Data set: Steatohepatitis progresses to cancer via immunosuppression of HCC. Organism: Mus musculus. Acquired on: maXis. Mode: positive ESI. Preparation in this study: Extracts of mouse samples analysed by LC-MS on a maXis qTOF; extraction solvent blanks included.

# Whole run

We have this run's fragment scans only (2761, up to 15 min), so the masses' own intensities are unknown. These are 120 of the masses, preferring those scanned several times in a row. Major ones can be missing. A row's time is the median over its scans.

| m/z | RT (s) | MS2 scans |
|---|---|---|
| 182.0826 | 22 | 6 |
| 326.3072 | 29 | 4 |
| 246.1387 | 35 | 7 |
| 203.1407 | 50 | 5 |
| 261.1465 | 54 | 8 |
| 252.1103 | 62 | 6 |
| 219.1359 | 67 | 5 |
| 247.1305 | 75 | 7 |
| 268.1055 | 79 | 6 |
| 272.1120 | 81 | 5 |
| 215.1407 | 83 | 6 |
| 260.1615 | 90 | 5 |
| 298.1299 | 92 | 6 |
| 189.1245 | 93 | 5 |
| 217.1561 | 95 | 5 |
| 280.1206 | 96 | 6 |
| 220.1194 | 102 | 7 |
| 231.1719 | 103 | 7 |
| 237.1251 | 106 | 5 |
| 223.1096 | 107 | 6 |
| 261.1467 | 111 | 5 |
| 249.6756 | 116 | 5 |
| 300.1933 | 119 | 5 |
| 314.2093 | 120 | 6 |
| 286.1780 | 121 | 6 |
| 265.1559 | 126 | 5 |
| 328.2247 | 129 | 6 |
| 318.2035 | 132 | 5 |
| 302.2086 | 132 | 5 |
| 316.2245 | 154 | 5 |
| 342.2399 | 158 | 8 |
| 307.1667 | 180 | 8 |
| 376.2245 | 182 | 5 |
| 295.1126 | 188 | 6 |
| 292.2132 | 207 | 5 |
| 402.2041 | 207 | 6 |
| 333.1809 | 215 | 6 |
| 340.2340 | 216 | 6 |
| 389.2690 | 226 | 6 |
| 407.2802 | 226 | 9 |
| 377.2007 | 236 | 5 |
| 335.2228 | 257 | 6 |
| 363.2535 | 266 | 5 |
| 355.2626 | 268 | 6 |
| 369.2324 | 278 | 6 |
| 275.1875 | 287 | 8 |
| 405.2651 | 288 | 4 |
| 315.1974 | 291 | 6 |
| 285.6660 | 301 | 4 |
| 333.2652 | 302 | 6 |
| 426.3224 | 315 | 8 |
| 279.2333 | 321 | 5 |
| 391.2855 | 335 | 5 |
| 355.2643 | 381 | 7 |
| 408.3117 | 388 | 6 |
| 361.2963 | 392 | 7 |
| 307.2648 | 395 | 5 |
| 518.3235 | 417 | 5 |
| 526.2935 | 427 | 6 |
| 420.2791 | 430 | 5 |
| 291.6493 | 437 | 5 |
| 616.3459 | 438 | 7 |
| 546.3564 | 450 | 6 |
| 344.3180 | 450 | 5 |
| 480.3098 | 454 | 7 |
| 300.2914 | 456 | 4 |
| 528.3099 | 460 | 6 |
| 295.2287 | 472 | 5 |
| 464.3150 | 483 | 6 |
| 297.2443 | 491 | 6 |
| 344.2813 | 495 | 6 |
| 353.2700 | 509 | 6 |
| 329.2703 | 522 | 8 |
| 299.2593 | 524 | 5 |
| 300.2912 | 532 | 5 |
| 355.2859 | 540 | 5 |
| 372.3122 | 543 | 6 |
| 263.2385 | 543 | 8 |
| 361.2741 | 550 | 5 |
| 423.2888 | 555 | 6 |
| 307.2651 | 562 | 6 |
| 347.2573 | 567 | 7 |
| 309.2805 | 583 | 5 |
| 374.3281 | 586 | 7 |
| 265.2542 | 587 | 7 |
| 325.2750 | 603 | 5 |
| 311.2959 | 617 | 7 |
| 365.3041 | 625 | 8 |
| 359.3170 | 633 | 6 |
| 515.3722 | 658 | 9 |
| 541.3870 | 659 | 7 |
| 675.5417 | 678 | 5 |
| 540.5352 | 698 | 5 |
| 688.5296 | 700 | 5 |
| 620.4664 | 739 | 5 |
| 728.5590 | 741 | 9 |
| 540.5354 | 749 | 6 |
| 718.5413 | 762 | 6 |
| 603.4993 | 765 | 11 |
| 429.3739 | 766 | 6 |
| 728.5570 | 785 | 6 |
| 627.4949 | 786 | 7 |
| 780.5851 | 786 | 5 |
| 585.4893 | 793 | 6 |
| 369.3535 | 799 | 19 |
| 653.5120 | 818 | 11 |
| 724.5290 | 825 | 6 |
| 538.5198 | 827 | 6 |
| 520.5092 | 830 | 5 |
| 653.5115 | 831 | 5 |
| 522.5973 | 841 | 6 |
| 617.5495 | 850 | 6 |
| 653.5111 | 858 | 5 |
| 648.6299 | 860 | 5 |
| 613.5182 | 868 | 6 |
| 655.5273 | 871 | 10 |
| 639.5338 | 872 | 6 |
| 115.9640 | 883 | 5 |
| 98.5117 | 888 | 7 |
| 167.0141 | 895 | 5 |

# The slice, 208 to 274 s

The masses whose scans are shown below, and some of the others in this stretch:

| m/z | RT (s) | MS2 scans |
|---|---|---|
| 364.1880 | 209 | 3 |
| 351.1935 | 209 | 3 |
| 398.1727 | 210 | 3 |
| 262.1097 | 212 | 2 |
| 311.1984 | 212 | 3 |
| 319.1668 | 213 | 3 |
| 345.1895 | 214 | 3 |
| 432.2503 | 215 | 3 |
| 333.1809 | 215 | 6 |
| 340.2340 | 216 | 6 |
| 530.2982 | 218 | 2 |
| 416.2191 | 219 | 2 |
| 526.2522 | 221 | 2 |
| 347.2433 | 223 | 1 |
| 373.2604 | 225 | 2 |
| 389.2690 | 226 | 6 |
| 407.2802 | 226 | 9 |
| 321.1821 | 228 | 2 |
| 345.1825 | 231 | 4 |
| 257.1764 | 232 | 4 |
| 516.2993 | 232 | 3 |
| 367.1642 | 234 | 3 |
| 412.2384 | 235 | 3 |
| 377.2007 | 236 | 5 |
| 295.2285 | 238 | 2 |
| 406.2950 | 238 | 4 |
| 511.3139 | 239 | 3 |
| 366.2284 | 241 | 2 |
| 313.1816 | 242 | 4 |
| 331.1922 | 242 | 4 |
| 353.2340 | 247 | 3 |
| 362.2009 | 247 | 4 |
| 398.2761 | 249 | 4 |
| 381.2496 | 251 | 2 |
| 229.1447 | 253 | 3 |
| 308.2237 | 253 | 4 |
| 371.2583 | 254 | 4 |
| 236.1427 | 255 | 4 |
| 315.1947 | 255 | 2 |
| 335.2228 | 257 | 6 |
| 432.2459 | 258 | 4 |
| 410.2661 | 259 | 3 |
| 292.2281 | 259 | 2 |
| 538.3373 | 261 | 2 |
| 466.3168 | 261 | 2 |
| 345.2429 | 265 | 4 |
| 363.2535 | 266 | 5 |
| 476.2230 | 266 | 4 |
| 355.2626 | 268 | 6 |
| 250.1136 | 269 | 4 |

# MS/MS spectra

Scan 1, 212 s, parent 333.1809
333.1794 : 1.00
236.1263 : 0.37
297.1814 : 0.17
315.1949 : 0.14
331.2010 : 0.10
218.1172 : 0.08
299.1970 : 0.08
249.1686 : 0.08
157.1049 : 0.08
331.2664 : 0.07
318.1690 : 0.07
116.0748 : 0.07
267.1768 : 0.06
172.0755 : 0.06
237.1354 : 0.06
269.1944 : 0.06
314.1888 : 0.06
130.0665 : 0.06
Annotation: Best ion formula, uncertain: C16H26N2NaO4+. This scan alone may not settle the call.

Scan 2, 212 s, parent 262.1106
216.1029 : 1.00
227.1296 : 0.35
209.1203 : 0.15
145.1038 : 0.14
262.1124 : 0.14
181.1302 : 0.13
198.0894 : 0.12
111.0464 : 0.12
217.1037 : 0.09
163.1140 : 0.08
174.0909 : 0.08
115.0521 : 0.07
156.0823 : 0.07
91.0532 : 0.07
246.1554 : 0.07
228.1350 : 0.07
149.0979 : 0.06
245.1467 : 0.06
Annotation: Likely formula C14H15NO4 ([M+H]+, ion C14H16NO4+). This scan alone may not settle the call.
Peaks:
  m/z 216.1029 C13H14NO2+
  m/z 198.0894 C10H14O4+•
  m/z 174.0909 C11H12NO+
  m/z 156.0823 C11H10N+
  m/z 149.0979 C10H13O+

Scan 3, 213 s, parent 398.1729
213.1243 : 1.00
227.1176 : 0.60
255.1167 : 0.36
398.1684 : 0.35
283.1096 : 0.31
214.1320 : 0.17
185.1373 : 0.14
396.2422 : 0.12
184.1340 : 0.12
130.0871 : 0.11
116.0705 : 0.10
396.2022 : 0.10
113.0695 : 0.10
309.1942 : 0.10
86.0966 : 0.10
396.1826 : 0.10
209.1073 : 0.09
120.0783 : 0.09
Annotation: Likely formula C21H23N3O5 ([M+H]+, ion C21H24N3O5+). This scan alone may not settle the call.
Ranked candidates for C21H23N3O5 [M+H]+:
  O=C(Cc1c[nH]c2ccccc12)C(=O)N1CCCC1C(=O)N1CCCC1C(=O)O (in silico), p=15%
  something else, p=85%
Peaks:
  m/z 398.1684 C21H24N3O5+ precursor
  m/z 283.1096 C16H15N2O3+
  m/z 255.1167 C20H15+
  m/z 227.1176 C14H15N2O+
  m/z 213.1243 C10H17N2O3+
  m/z 209.1073 C14H13N2+
  m/z 184.1340 C10H18NO2+
  m/z 130.0871 C6H12NO2+
  m/z 116.0705 C5H10NO2+
  m/z 86.0966 C5H12N+

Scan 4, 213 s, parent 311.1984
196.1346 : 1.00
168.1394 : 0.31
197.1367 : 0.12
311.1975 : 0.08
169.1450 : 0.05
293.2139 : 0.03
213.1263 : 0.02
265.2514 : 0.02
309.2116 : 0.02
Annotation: Likely formula C16H26N2O4 ([M+H]+, ion C16H27N2O4+). Class: Carboxylic acids and derivatives.
Ranked candidates for C16H26N2O4 [M+H]+:
  CC(C)(C)CC(=O)N1CCCC1C(=O)N1CCC(C(=O)O)C1, p=13%
  CCCCCC(=O)N1CCCC1C(=O)N1CCCC1C(=O)O (in silico), p=6%
  something else, p=81%
Peaks:
  m/z 311.1975 C16H27N2O4+ precursor
  m/z 196.1346 C11H18NO2+
  m/z 168.1394 C10H18NO+

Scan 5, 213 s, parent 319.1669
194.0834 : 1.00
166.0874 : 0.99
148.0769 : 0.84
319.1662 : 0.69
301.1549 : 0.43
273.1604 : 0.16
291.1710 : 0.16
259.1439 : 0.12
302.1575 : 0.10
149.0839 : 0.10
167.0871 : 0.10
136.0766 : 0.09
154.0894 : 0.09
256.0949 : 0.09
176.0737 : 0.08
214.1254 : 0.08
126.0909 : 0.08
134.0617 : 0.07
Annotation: Likely formula C17H22N2O4 ([M+H]+, ion C17H23N2O4+).
Peaks:
  m/z 319.1662 C17H23N2O4+ precursor
  m/z 301.1549 C17H21N2O3+
  m/z 291.1710 C16H23N2O3+
  m/z 273.1604 C16H21N2O2+
  m/z 259.1439 C15H19N2O2+
  m/z 167.0871 C13H11+
  m/z 166.0874 C9H12NO2+
  m/z 149.0839 C9H11NO+•
  m/z 148.0769 C9H10NO+
  m/z 136.0766 C8H10NO+
  m/z 134.0617 C8H8NO+
  m/z 126.0909 C7H12NO+

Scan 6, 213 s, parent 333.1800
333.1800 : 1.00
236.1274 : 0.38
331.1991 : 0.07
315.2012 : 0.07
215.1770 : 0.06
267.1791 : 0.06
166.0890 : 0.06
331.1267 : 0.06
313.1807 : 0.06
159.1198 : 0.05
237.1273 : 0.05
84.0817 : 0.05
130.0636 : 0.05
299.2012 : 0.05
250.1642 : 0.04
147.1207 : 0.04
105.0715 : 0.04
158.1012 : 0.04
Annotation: Appears at about the same time as scan 4, and the two masses fit one molecule, C16H26N2O4, as [M+H]+ there and [M+Na]+ here. That would make the ion C16H26N2NaO4+.
Peaks:
  m/z 333.1800 C16H26N2NaO4+ precursor
  m/z 130.0636 C7H9NNa+
  m/z 105.0715 C8H9+
  m/z 84.0817 C5H10N+

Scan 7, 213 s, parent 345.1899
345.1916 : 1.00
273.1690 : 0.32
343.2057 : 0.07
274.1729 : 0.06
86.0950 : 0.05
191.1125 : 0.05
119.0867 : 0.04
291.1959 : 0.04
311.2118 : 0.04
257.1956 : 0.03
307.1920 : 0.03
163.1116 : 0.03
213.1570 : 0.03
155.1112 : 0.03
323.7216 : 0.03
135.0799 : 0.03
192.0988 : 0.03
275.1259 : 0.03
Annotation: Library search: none. Formula: undetermined. Low-mass fragments fit 119.0867 C9H11+.

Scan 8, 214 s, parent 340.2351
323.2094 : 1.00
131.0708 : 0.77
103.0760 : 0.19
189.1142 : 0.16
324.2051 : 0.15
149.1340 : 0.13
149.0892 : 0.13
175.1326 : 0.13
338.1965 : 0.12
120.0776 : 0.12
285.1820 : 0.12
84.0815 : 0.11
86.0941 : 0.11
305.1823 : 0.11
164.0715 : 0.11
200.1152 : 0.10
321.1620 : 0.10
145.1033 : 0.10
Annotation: Best ion formula, uncertain: C16H30N5O3+.
Peaks:
  m/z 324.2051 C15H26N5O3+
  m/z 323.2094 C16H27N4O3+
  m/z 285.1820 C12H23N5O3+•
  m/z 200.1152 C7H14N5O2+
  m/z 189.1142 C12H15NO+•
  m/z 175.1326 C9H19O3+
  m/z 164.0715 C9H10NO2+
  m/z 149.1340 C11H17+
  m/z 131.0708 C6H11O3+
  m/z 120.0776 C3H10N3O2+
  m/z 103.0760 C5H11O2+
  m/z 84.0815 C5H10N+

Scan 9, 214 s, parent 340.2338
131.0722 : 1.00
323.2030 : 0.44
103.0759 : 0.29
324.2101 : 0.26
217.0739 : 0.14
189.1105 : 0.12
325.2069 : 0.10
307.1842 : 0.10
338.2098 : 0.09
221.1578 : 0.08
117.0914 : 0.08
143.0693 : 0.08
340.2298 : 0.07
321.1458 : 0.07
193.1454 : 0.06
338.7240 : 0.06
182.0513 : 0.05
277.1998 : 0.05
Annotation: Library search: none. Ranked ion formulas (unconfirmed): C19H34NO2S+, score 0.20.

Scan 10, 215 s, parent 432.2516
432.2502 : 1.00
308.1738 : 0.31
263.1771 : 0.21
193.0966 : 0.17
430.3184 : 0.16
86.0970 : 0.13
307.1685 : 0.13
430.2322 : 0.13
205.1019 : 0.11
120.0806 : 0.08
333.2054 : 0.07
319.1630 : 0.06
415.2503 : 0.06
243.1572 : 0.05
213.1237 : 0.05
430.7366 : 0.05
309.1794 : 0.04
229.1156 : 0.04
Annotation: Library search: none. Formula: undetermined. Low-mass fragments fit 86.0970 C5H12N+.

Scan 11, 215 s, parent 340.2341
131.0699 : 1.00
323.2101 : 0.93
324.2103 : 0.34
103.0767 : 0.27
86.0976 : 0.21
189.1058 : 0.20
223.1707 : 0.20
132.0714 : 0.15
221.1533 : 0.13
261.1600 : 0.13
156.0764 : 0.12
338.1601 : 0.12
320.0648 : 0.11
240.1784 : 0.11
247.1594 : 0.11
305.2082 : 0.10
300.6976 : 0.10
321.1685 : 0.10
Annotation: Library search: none. Formula: undetermined. Low-mass fragments fit 103.0767 C5H11O2+, 86.0976 C5H12N+.

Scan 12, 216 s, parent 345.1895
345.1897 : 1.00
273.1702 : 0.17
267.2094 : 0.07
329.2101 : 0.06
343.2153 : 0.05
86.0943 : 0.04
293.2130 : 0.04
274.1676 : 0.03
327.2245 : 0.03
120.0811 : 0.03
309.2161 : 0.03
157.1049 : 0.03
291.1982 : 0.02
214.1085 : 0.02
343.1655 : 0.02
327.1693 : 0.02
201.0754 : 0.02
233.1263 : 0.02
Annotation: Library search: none. Formula: undetermined. Low-mass fragments fit 120.0811 C8H10N+.

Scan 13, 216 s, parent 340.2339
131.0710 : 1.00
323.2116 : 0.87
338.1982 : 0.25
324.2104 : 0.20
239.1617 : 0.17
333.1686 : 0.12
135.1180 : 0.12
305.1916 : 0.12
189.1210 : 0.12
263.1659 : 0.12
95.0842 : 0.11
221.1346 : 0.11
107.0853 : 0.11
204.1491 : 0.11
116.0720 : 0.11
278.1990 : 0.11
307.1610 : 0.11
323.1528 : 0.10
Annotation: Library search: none. Formula: undetermined. Low-mass fragments fit 135.1180 C10H15+, 116.0720 C5H10NO2+.

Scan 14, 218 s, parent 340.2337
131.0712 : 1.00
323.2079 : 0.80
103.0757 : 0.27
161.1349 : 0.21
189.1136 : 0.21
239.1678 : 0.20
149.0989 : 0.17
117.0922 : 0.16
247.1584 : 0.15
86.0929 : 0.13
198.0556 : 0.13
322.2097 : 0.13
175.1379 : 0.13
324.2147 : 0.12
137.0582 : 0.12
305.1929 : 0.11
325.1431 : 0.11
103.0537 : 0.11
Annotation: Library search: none. Ranked ion formulas (unconfirmed): C15H34NO7+, score 0.64. If C15H34NO7+: peaks explained: 323.2079 C15H31O7+, 131.0712 C6H11O3+, 117.0922 C6H13O2+, 103.0757 C5H11O2+, 103.0537 C8H7+. Neutral losses: NH3 to 323.2079.

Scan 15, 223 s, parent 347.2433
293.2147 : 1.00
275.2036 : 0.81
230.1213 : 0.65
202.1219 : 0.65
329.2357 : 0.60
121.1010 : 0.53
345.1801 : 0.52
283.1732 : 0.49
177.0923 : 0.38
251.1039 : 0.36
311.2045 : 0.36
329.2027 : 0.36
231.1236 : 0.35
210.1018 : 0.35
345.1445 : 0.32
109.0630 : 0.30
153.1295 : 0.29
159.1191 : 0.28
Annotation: Likely formula C18H34O6 ([M+H]+, ion C18H35O6+). Some main peaks are unassigned, so the spectrum may be mixed.

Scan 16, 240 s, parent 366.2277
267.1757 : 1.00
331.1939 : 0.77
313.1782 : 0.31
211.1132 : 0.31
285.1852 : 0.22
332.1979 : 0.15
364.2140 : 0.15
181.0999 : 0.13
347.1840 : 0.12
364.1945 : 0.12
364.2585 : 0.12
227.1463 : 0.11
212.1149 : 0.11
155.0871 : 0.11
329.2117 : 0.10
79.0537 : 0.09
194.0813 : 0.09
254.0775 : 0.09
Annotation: Composition C20H32NO5+; not identified further.
Peaks:
  m/z 331.1939 C20H27O4+
  m/z 285.1852 C19H25O2+
  m/z 267.1757 C19H23O+
  m/z 194.0813 C10H12NO3+
  m/z 155.0871 C12H11+
  m/z 79.0537 C6H7+

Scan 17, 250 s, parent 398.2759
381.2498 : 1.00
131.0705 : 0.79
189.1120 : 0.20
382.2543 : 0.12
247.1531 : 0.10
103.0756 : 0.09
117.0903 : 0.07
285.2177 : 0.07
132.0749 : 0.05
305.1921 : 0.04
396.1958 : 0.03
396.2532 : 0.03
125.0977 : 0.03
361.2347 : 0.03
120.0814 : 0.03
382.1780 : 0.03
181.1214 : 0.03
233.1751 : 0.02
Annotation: Likely formula C18H36O8 ([M+NH4]+, ion C18H40NO8+).
Ranked candidates for C18H36O8 [M+NH4]+:
  CC(O)COC(C)COC(C)COC(C)COC(C)COC(C)C(=O)O (in silico), p=14%
  CC(O)COC(C)COC(C)COC(C)COC(C)COCCC(=O)O, p=7%
  CC(O)COC(C)COC(C)COC(C)C(=O)OC(C)COC(C)CO, p=7%
  something else, p=72%
Peaks:
  m/z 381.2498 C18H37O8+
  m/z 189.1120 C9H17O4+
  m/z 131.0705 C6H11O3+
  m/z 117.0903 C6H13O2+
  m/z 103.0756 C5H11O2+

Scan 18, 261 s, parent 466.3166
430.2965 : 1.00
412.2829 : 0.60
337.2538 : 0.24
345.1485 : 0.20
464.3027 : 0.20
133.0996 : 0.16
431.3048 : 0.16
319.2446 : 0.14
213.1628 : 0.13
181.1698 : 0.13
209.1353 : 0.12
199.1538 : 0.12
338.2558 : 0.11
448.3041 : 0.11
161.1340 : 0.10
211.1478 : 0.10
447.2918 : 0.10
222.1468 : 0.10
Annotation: Likely formula C26H43NO6 ([M+H]+, ion C26H44NO6+). Class: Steroids and steroid derivatives.
Ranked candidates for C26H43NO6 [M+H]+:
  CC(CCC(=O)NCC(=O)O)C1CCC2C3(O)CCC4CC(O)CCC4(C)C3CC(O)C12C, p=7%
  glycohyocholic acid, CC(CCC(=O)NCC(=O)O)C1CCC2C3C(O)C(O)C4CC(O)CCC4(C)C3CCC12C, p=5%
  glycocholic acid, CC(CCC(=O)NCC(=O)O)C1CCC2C3C(O)CC4CC(O)CCC4(C)C3CC(O)C12C, p=4%
  something else, p=84%
Peaks:
  m/z 448.3041 C26H42NO5+
  m/z 431.3048 C26H41NO4+•
  m/z 430.2965 C26H40NO4+
  m/z 337.2538 C24H33O+
  m/z 319.2446 C24H31+
  m/z 213.1628 C16H21+
  m/z 211.1478 C16H19+
  m/z 161.1340 C12H17+

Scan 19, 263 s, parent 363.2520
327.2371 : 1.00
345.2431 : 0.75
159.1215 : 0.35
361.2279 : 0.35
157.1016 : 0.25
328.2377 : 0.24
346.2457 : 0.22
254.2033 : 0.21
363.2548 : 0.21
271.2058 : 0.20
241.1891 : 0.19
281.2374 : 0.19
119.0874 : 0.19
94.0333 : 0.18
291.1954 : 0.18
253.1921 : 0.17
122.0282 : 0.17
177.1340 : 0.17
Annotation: Composition C22H35O4+; not identified further. This scan alone may not settle the call. Some main peaks are unassigned, so the spectrum may be mixed.

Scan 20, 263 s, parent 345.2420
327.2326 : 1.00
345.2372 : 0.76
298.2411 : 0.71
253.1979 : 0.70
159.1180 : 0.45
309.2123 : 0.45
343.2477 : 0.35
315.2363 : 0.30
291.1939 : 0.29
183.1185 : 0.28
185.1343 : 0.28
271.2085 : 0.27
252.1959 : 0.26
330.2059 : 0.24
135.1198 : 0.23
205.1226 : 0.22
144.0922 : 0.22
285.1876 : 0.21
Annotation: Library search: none. Formula: undetermined. Neutral losses: H2O to 327.2326. Low-mass fragments fit 159.1180 C12H15+.

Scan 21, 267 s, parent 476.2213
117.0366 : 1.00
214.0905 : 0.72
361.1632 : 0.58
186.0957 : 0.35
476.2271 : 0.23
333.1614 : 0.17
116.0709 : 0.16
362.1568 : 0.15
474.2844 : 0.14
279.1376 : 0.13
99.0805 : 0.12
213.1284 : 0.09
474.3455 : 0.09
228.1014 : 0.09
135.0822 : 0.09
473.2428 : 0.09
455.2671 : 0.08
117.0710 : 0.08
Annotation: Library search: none. Formula: undetermined. Low-mass fragments fit 117.0710 C9H9+, 116.0709 C5H10NO2+.

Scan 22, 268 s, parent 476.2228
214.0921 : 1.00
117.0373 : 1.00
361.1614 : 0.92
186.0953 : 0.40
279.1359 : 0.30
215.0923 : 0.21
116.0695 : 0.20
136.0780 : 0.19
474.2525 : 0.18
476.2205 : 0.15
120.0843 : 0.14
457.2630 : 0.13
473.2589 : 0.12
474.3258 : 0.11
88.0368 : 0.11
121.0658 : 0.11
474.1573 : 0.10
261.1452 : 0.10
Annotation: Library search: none. Formula: undetermined. Low-mass fragments fit 121.0658 C8H9O+.

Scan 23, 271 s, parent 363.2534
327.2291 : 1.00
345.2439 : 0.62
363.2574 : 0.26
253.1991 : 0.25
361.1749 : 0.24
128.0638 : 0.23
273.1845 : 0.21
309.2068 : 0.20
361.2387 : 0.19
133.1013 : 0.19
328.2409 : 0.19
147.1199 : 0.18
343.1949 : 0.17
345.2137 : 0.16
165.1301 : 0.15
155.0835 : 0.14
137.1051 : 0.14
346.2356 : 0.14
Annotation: Composition C22H35O4+; not identified further.

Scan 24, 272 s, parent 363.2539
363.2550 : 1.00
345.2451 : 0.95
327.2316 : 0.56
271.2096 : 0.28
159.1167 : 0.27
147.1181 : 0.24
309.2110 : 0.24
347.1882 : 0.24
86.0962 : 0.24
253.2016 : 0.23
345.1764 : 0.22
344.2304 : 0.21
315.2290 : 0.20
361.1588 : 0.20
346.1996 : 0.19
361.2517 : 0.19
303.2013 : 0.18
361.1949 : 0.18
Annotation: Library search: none. Formula: undetermined. Neutral losses: H2O to 345.2451, 2 H2O to 327.2316. Low-mass fragments fit 147.1181 C11H15+, 86.0962 C5H12N+.

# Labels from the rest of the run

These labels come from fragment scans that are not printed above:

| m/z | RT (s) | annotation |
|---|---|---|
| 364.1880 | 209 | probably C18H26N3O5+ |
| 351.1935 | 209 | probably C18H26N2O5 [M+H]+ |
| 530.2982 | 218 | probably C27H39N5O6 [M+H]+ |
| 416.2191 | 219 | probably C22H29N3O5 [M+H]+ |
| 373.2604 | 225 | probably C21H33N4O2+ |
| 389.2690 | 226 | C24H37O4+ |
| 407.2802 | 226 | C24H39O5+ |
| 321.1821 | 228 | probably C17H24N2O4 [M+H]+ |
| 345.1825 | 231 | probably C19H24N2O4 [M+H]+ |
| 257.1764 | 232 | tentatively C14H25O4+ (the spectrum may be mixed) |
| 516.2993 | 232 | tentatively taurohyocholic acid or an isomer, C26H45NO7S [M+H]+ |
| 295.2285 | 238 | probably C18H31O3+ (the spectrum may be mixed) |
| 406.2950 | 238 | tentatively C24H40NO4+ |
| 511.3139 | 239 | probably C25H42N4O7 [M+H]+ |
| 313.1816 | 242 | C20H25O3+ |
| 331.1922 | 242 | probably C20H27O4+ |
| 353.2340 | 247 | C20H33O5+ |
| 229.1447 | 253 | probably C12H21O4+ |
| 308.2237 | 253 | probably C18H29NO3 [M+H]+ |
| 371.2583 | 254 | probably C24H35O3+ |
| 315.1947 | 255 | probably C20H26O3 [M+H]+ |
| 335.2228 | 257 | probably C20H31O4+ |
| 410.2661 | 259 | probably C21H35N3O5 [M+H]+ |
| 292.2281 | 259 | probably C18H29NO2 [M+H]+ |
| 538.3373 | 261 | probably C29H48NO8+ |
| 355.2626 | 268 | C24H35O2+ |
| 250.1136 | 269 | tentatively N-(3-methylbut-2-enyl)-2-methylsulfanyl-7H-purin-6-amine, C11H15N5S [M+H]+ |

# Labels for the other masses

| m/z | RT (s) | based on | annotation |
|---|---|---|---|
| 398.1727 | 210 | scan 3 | probably C21H23N3O5 [M+H]+ |
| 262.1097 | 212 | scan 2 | probably C14H15NO4 [M+H]+ |
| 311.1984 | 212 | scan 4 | probably C16H26N2O4 [M+H]+ |
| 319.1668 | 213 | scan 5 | probably C17H22N2O4 [M+H]+ |
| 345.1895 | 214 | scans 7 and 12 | unassigned |
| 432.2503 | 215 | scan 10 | unassigned |
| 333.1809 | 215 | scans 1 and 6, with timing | probably [M+Na]+ of the molecule that gives 311.1984 (C16H26N2O4) |
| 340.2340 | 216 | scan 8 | tentatively C16H30N5O3+ |
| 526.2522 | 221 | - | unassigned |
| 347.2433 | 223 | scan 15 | probably C18H34O6 [M+H]+ (the spectrum may be mixed) |
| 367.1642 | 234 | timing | probably [M+Na]+ of the molecule that gives 345.1825 (C19H24N2O4) |
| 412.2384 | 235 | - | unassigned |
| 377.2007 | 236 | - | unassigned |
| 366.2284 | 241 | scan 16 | C20H32NO5+ |
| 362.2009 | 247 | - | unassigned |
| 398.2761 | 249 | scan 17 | probably C18H36O8 [M+NH4]+ |
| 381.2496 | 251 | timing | probably [M+H]+ of the molecule that gives 398.2761 (C18H36O8) |
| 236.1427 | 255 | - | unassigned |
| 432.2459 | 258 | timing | probably [M+Na]+ of the molecule that gives 410.2661 (C21H35N3O5) |
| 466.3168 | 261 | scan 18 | probably C26H43NO6 [M+H]+ |
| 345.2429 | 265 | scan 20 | unassigned |
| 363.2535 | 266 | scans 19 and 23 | probably C22H35O4+ (the spectrum may be mixed) |
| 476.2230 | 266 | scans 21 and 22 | unassigned |

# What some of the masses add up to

- At 212 s, 2 masses probably come from one molecule, C16H26N2O4: 311.1984 [M+H]+ and 333.1809 [M+Na]+.
- At 231 s, 2 masses probably come from one molecule, C19H24N2O4: 345.1825 [M+H]+ and 367.1642 [M+Na]+.
- At 249 s, 2 masses probably come from one molecule, C18H36O8: 398.2761 [M+NH4]+ and 381.2496 [M+H]+.
- At 259 s, 2 masses probably come from one molecule, C21H35N3O5: 410.2661 [M+H]+ and 432.2459 [M+Na]+.